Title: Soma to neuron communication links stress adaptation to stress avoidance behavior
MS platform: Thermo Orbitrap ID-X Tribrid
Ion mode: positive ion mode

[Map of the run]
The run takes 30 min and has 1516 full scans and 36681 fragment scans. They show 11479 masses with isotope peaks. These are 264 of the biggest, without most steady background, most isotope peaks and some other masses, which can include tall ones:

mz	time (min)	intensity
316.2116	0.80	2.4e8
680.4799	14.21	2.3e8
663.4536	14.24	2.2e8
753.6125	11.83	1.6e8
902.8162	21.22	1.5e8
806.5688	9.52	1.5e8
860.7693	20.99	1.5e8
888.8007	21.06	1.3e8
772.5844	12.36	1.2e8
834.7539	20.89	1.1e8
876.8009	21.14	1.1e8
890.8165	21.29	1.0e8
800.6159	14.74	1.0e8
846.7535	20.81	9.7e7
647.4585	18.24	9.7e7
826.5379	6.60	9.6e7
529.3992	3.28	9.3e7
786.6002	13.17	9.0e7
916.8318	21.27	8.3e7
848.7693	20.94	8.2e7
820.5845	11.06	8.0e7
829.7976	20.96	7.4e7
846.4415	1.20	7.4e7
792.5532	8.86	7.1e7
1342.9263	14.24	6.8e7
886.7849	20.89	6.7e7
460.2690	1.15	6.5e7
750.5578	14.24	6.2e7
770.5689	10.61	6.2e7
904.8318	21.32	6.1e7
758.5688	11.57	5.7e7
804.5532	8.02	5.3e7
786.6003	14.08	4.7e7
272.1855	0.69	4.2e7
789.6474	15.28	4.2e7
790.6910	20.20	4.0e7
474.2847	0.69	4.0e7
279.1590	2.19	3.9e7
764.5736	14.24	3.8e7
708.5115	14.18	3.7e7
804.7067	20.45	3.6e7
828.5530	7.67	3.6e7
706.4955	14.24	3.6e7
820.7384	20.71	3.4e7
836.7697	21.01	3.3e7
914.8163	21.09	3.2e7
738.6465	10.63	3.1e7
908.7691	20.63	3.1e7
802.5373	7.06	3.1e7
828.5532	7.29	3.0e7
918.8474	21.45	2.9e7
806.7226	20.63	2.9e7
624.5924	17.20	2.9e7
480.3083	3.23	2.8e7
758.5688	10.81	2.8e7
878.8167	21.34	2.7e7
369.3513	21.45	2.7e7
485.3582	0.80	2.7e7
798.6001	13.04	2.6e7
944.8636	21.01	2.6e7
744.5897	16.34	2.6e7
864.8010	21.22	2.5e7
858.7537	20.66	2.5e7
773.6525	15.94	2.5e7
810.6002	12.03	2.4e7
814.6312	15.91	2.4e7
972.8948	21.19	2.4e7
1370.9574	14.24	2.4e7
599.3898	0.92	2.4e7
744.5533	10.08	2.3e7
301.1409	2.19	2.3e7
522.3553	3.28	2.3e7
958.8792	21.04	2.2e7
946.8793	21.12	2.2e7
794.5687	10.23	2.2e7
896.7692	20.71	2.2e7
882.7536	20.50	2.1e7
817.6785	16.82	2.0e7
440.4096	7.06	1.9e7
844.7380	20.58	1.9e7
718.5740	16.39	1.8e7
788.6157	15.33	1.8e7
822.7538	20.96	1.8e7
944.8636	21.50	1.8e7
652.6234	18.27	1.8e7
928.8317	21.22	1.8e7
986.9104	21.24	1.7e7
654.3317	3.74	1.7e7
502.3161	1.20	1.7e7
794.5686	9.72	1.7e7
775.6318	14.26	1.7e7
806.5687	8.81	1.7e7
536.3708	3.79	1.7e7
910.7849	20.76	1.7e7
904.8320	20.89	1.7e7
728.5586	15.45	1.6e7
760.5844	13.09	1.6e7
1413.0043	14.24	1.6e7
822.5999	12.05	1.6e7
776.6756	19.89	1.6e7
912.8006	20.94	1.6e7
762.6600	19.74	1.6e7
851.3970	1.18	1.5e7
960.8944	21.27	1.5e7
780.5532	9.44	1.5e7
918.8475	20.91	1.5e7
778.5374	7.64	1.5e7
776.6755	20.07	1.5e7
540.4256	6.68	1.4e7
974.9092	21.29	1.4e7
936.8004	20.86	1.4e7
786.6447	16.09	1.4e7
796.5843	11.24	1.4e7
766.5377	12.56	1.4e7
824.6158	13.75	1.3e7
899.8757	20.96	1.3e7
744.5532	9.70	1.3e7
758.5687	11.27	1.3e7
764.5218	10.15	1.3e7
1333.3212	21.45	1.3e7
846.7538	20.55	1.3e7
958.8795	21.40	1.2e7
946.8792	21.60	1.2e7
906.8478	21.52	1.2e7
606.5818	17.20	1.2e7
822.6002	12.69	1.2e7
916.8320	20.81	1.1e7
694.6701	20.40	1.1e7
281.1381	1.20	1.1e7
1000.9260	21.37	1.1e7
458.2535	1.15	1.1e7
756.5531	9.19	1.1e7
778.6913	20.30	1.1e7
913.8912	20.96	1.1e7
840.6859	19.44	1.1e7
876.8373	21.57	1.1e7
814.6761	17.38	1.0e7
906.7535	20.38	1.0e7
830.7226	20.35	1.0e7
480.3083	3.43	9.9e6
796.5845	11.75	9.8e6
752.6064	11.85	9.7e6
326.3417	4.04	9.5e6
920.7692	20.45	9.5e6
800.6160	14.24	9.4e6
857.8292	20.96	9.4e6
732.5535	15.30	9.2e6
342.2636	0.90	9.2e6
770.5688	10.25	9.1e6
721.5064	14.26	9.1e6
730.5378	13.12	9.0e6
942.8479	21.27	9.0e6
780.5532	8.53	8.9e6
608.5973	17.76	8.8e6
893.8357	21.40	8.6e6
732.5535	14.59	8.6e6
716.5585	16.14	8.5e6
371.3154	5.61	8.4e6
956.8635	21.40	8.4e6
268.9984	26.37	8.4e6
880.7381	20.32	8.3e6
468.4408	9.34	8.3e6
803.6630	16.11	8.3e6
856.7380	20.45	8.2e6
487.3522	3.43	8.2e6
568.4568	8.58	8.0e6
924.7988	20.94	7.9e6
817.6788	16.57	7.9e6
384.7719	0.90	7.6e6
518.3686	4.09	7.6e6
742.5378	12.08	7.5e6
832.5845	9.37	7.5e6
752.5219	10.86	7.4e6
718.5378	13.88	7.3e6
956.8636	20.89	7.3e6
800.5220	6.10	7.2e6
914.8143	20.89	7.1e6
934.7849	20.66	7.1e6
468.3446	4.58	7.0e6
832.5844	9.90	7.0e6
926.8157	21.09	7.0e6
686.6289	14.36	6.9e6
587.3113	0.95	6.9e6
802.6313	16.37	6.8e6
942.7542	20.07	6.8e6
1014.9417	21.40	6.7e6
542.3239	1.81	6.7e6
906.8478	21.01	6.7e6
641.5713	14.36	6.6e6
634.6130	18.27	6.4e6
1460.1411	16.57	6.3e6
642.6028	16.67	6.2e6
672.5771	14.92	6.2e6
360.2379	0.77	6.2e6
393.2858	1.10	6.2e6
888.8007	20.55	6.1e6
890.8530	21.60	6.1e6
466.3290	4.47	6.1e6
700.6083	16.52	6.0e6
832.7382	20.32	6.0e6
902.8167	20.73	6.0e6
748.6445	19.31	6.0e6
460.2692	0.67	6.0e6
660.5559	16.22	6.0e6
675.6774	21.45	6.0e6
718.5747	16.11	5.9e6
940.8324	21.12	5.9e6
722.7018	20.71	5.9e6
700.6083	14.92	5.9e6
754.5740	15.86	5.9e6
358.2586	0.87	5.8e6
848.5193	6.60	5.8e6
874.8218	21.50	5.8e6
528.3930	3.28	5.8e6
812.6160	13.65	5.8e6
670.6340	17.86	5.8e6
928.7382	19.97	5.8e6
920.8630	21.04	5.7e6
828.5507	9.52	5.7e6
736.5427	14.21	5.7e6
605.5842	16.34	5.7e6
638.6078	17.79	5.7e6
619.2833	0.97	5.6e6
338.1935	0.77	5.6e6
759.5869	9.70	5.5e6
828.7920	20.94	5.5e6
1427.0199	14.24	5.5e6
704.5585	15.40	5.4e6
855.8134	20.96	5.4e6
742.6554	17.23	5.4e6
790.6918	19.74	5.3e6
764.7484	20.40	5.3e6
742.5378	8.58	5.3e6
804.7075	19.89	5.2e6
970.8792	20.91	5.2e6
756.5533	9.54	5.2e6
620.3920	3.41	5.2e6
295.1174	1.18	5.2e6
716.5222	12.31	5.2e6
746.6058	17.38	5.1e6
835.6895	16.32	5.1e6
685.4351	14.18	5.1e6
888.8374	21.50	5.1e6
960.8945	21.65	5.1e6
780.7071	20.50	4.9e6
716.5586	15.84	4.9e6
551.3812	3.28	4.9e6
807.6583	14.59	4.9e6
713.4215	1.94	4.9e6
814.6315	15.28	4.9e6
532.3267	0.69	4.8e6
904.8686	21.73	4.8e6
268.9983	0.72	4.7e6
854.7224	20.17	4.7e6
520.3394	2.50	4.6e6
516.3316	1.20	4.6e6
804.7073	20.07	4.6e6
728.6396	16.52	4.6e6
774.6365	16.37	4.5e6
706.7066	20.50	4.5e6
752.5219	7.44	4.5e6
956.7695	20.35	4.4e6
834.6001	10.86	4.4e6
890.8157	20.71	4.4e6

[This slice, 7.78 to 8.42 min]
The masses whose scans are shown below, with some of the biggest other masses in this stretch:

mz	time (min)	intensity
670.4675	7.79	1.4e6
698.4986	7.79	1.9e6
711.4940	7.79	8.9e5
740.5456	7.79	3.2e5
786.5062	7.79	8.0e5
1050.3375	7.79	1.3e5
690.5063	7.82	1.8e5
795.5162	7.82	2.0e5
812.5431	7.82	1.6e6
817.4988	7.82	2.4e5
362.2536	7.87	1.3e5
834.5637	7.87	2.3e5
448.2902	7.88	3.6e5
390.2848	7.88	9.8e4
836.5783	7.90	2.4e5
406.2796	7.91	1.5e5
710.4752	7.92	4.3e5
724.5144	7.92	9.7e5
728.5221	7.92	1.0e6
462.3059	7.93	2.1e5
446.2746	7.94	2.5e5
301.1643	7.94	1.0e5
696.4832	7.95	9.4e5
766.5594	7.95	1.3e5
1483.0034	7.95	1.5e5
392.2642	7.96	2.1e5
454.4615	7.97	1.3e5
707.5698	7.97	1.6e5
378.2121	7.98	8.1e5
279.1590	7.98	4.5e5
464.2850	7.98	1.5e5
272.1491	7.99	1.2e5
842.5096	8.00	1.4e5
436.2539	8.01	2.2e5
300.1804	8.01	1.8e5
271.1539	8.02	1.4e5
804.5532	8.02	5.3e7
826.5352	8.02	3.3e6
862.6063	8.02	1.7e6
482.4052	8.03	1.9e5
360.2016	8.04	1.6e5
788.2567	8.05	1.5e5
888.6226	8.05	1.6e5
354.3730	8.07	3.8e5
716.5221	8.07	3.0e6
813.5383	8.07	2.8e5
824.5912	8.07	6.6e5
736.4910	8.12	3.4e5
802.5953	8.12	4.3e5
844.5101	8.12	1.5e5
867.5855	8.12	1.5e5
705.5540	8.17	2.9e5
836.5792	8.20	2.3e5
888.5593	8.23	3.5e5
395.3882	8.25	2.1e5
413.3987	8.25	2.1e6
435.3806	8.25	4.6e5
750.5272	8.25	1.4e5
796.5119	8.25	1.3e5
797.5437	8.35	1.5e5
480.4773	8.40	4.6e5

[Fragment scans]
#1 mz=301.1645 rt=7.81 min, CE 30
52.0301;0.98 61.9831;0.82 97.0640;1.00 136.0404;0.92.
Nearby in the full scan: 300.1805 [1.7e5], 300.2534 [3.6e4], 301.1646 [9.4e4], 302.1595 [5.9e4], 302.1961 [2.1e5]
Composition C15H25O6+; not identified further. This ion alone may not settle the call.
Peak assignments:
97.0640: C6H9O+

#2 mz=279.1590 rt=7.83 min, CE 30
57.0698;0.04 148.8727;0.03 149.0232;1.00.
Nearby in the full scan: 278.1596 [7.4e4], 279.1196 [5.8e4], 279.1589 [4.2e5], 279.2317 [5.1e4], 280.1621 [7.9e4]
Ion C16H23O4+, likely [M+H]+ of C16H22O4; structure open. Class: Benzene and substituted derivatives.
Peak assignments:
149.0232: C8H5O3+ loss of C8H18O

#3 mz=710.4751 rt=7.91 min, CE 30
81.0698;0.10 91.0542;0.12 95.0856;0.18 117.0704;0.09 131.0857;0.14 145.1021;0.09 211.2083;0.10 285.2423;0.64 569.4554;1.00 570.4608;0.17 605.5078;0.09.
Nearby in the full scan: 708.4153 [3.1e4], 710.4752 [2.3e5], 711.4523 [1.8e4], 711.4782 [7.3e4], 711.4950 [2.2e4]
Lipid: PE 34:5 (C39H68NO8P, [M+H]+).
Peak assignments:
569.4554: C37H61O4+ loss of C2H8NO4P
285.2423: C17H33O3+
131.0857: C10H11+
117.0704: C9H9+
95.0856: C7H11+
91.0542: C7H7+
81.0698: C6H9+

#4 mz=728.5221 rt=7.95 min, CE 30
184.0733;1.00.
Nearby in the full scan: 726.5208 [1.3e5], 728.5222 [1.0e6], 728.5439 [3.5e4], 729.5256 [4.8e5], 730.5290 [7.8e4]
[M+H]+ of PC 32:3, C40H74NO8P.
Peak assignments:
184.0733: C5H15NO4P+

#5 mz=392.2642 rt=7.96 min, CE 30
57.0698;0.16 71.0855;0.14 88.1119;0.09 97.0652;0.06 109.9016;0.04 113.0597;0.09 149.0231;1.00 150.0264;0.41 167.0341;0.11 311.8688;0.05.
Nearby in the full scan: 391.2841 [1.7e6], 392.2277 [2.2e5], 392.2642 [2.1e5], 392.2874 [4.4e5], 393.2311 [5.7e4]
By mass alone: 113.0597 C6H9O2+, 88.1119 C5H14N+, 71.0855 C5H11+, 57.0698 C4H9+. Formula: undetermined. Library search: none. The spectrum may be mixed.

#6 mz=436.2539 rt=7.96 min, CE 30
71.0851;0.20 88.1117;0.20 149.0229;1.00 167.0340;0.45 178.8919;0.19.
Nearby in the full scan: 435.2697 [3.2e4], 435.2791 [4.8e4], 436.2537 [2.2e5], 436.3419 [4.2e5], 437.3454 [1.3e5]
By mass alone: 88.1117 C5H14N+, 71.0851 C5H11+. Formula: undetermined. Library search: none. The spectrum may be mixed.

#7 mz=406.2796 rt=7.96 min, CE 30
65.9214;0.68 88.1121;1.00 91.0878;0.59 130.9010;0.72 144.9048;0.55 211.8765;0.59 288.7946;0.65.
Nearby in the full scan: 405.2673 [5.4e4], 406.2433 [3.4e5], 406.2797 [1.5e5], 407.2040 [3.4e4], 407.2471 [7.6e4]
Best ion formula, uncertain: C20H40NO7+. This ion alone may not settle the call. Some main peaks are unassigned, so the spectrum may be mixed. The spectrum may be mixed.

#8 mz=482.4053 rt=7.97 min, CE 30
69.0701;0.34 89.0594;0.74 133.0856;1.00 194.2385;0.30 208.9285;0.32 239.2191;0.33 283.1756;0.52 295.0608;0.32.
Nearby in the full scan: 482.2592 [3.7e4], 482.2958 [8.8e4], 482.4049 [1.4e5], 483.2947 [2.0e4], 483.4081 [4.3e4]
Ion C25H56NO7+, likely [M+NH4]+ of C25H52O7; structure open. Class: Organooxygen compounds. A better scan would help confirm this.
Chance of each structure for C25H52O7 [M+NH4]+:
CCCCCCCCCCCCCOCCOCCOCCOCCOCCOCCO 0.25
CCCCCCCCCCCC(C)OCCOCCOCCOCCOCCOCCO (in silico) 0.05
none of these 0.70
Peak assignments:
283.1756: C12H27O7+ loss of C13H29N
69.0701: C5H9+

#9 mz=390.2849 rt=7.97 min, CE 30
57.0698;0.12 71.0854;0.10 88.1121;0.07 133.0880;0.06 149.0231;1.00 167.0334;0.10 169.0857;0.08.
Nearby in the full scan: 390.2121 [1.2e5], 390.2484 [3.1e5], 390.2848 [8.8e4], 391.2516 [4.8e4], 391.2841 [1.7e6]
Best ion formula, uncertain: C20H40NO6+. This ion alone may not settle the call. The spectrum may be mixed.
Peak assignments:
169.0857: C9H13O3+
167.0334: C8H7O4+
149.0231: C8H5O3+
88.1121: C5H14N+
71.0854: C5H11+
57.0698: C4H9+

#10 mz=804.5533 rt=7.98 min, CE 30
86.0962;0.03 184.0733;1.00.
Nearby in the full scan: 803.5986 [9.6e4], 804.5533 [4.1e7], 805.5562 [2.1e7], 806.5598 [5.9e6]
[M+H]+ of PC 38:7, C46H78NO8P.
Peak assignments:
184.0733: C5H15NO4P+

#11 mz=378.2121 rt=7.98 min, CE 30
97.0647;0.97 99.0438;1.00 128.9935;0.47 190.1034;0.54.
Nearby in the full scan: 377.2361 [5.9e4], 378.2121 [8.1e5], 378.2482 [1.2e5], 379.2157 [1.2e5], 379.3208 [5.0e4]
Ion C17H32NO8+, likely [M+NH4]+ of C17H28O8; structure open. A better scan would help confirm this.
Chance of each structure for C17H28O8 [M+NH4]+:
C(OCC(COCC1CO1)(COCC1CO1)COCC1CO1)C1CO1 0.34
CCC(=O)OCC(COC(=O)CC)(COC(=O)CC)COC(=O)CC 0.05
none of these 0.61
Peak assignments:
99.0438: C5H7O2+
97.0647: C6H9O+

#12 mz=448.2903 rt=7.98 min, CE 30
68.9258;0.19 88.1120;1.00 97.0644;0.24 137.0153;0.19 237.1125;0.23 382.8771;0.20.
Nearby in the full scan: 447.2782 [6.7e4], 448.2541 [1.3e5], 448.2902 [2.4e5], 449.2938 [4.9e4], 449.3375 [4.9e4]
By mass alone: 97.0644 C6H9O+, 88.1120 C5H14N+. Formula: undetermined. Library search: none.

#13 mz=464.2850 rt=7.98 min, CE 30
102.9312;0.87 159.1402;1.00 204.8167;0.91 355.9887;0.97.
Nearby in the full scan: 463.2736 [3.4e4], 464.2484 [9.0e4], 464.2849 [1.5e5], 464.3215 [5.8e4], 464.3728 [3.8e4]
Best ion formula, uncertain: C22H42NO9+. This ion alone may not settle the call. Some main peaks are unassigned, so the spectrum may be mixed. The spectrum may be mixed.

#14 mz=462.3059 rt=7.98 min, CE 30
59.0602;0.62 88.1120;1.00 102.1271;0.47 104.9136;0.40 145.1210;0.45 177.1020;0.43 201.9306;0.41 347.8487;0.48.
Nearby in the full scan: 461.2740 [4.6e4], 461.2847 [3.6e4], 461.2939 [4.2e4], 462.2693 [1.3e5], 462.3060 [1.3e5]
Best ion formula, uncertain: C23H44NO8+. This ion alone may not settle the call. Some main peaks are unassigned, so the spectrum may be mixed. The spectrum may be mixed.

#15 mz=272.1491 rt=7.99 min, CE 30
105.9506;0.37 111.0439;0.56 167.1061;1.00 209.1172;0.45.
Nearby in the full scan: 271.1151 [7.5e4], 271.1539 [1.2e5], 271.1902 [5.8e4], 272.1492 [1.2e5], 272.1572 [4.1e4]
Composition C13H22NO5+; not identified further.
Peak assignments:
209.1172: C12H17O3+ loss of CH5NO2
167.1061: C10H15O2+ loss of C3H7NO3
111.0439: C6H7O2+ loss of C7H15NO3

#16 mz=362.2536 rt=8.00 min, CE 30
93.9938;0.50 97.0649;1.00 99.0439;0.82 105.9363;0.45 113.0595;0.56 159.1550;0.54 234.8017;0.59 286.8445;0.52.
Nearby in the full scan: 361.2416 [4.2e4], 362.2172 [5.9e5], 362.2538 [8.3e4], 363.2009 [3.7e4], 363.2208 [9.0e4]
Best ion formula, uncertain: C18H36NO6+. A better scan would help confirm this. The spectrum may be mixed.

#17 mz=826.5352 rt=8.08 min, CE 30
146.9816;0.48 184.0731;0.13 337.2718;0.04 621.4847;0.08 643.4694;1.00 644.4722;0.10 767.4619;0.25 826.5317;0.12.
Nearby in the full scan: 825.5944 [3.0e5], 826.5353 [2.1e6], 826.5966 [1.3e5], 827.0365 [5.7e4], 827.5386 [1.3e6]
Appears at about the same time as scan 10, and together they fit one molecule, C46H78NO8P, as [M+H]+ there and [M+Na]+ here. So this ion is probably C46H78NNaO8P+.
Peak assignments:
826.5317: C46H78NNaO8P+ precursor
767.4619: C43H69NaO8P+ loss of C3H9N
146.9816: C2H5NaO4P+

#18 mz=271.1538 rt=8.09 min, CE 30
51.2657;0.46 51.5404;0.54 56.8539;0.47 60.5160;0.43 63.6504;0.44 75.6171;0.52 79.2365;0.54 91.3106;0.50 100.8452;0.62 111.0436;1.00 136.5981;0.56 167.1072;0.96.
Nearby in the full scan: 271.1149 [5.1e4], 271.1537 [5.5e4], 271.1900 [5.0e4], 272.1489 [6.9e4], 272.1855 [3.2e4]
Composition C14H23O5+; not identified further. This ion alone may not settle the call. Some main peaks are unassigned, so the spectrum may be mixed. The spectrum may be mixed.

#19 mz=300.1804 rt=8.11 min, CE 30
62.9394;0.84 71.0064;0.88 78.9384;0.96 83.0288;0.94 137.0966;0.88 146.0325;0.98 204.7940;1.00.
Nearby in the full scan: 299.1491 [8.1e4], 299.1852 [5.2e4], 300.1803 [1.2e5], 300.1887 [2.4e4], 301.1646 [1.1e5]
Best ion formula, uncertain: C15H26NO5+. A better scan would help confirm this. Some main peaks are unassigned, so the spectrum may be mixed.

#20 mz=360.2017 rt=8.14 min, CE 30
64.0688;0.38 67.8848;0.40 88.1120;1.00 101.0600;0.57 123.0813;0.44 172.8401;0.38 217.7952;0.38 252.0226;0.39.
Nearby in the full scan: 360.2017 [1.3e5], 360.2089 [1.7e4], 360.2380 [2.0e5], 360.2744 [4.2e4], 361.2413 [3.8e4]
Best ion formula, uncertain: C17H30NO7+. A better scan would help confirm this. The spectrum may be mixed.

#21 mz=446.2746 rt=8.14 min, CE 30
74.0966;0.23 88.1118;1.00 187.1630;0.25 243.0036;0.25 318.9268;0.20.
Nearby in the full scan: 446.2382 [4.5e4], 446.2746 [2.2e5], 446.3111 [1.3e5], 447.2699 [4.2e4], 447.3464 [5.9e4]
By mass alone: 88.1118 C5H14N+, 74.0966 C4H12N+. Formula: undetermined. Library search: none.

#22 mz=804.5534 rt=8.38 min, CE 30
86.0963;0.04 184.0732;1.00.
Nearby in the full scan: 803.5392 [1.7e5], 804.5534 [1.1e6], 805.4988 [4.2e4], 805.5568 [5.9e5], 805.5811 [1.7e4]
[M+H]+ of PC 38:7, C46H78NO8P.
Peak assignments:
184.0732: C5H15NO4P+

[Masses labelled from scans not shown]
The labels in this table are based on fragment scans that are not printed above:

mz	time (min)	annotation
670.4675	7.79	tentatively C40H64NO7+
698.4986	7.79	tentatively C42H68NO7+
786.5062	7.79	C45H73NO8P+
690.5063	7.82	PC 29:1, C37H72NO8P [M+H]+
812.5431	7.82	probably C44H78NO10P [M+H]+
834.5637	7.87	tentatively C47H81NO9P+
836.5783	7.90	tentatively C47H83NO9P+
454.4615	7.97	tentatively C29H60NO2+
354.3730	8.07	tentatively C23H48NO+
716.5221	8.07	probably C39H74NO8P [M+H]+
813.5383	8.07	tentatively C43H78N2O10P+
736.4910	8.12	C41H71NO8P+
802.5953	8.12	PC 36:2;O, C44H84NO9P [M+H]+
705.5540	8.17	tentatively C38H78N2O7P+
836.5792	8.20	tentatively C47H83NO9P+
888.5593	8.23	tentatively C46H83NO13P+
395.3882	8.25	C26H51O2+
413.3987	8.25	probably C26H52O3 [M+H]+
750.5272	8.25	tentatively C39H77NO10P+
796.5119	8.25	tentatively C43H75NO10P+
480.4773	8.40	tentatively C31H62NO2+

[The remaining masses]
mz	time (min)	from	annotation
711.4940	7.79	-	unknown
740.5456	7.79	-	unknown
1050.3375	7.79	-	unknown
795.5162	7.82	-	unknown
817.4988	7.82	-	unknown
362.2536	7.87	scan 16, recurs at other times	tentatively C18H36NO6+ (the spectrum may be mixed) (perhaps background, or a peak's tail)
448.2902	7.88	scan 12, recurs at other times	unknown (perhaps background, or a peak's tail)
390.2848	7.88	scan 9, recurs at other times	tentatively C20H40NO6+ (the spectrum may be mixed) (perhaps background, or a peak's tail)
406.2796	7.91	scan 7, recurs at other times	tentatively C20H40NO7+ (the spectrum may be mixed) (perhaps background, or a peak's tail)
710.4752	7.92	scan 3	PE 34:5, C39H68NO8P [M+H]+
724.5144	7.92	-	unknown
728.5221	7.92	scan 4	PC 32:3, C40H74NO8P [M+H]+
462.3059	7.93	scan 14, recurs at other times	tentatively C23H44NO8+ (the spectrum may be mixed) (perhaps background, or a peak's tail)
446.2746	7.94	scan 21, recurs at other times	unknown (perhaps background, or a peak's tail)
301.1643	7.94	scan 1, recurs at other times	probably C15H25O6+ (perhaps background, or a peak's tail)
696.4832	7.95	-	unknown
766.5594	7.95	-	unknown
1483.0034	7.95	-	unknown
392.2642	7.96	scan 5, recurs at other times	unknown (perhaps background, or a peak's tail)
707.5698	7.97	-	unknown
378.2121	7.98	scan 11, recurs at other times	probably C17H28O8 [M+NH4]+ (perhaps background, or a peak's tail)
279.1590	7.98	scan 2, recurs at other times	probably C16H22O4 [M+H]+ (perhaps background, or a peak's tail)
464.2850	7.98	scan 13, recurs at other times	tentatively C22H42NO9+ (the spectrum may be mixed) (perhaps background, or a peak's tail)
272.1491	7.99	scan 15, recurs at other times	C13H22NO5+ (perhaps background, or a peak's tail)
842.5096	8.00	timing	probably [M+K]+ of the molecule that gives 804.5532 (PC 38:7)
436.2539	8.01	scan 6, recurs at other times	unknown (perhaps background, or a peak's tail)
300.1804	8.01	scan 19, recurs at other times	tentatively C15H26NO5+ (the spectrum may be mixed) (perhaps background, or a peak's tail)
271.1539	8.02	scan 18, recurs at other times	probably C14H23O5+ (the spectrum may be mixed) (perhaps background, or a peak's tail)
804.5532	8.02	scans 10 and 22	PC 38:7, C46H78NO8P [M+H]+
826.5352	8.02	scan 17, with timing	probably [M+Na]+ of the molecule that gives 804.5532 (PC 38:7)
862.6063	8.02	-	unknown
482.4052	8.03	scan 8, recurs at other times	probably C25H52O7 [M+NH4]+ (perhaps background, or a peak's tail)
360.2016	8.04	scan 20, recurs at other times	tentatively C17H30NO7+ (the spectrum may be mixed) (perhaps background, or a peak's tail)
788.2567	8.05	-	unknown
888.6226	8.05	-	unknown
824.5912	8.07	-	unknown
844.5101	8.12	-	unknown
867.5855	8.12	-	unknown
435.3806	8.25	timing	probably [M+Na]+ of the molecule that gives 413.3987 (C26H52O3)
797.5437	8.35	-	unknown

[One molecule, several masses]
- At 8.02 min, 3 masses probably come from one molecule, PC 38:7 (C46H78NO8P): 804.5532 [M+H]+, 826.5352 [M+Na]+ and 842.5096 [M+K]+.
- At 8.25 min, 2 masses probably come from one molecule, C26H52O3: 413.3987 [M+H]+ and 435.3806 [M+Na]+.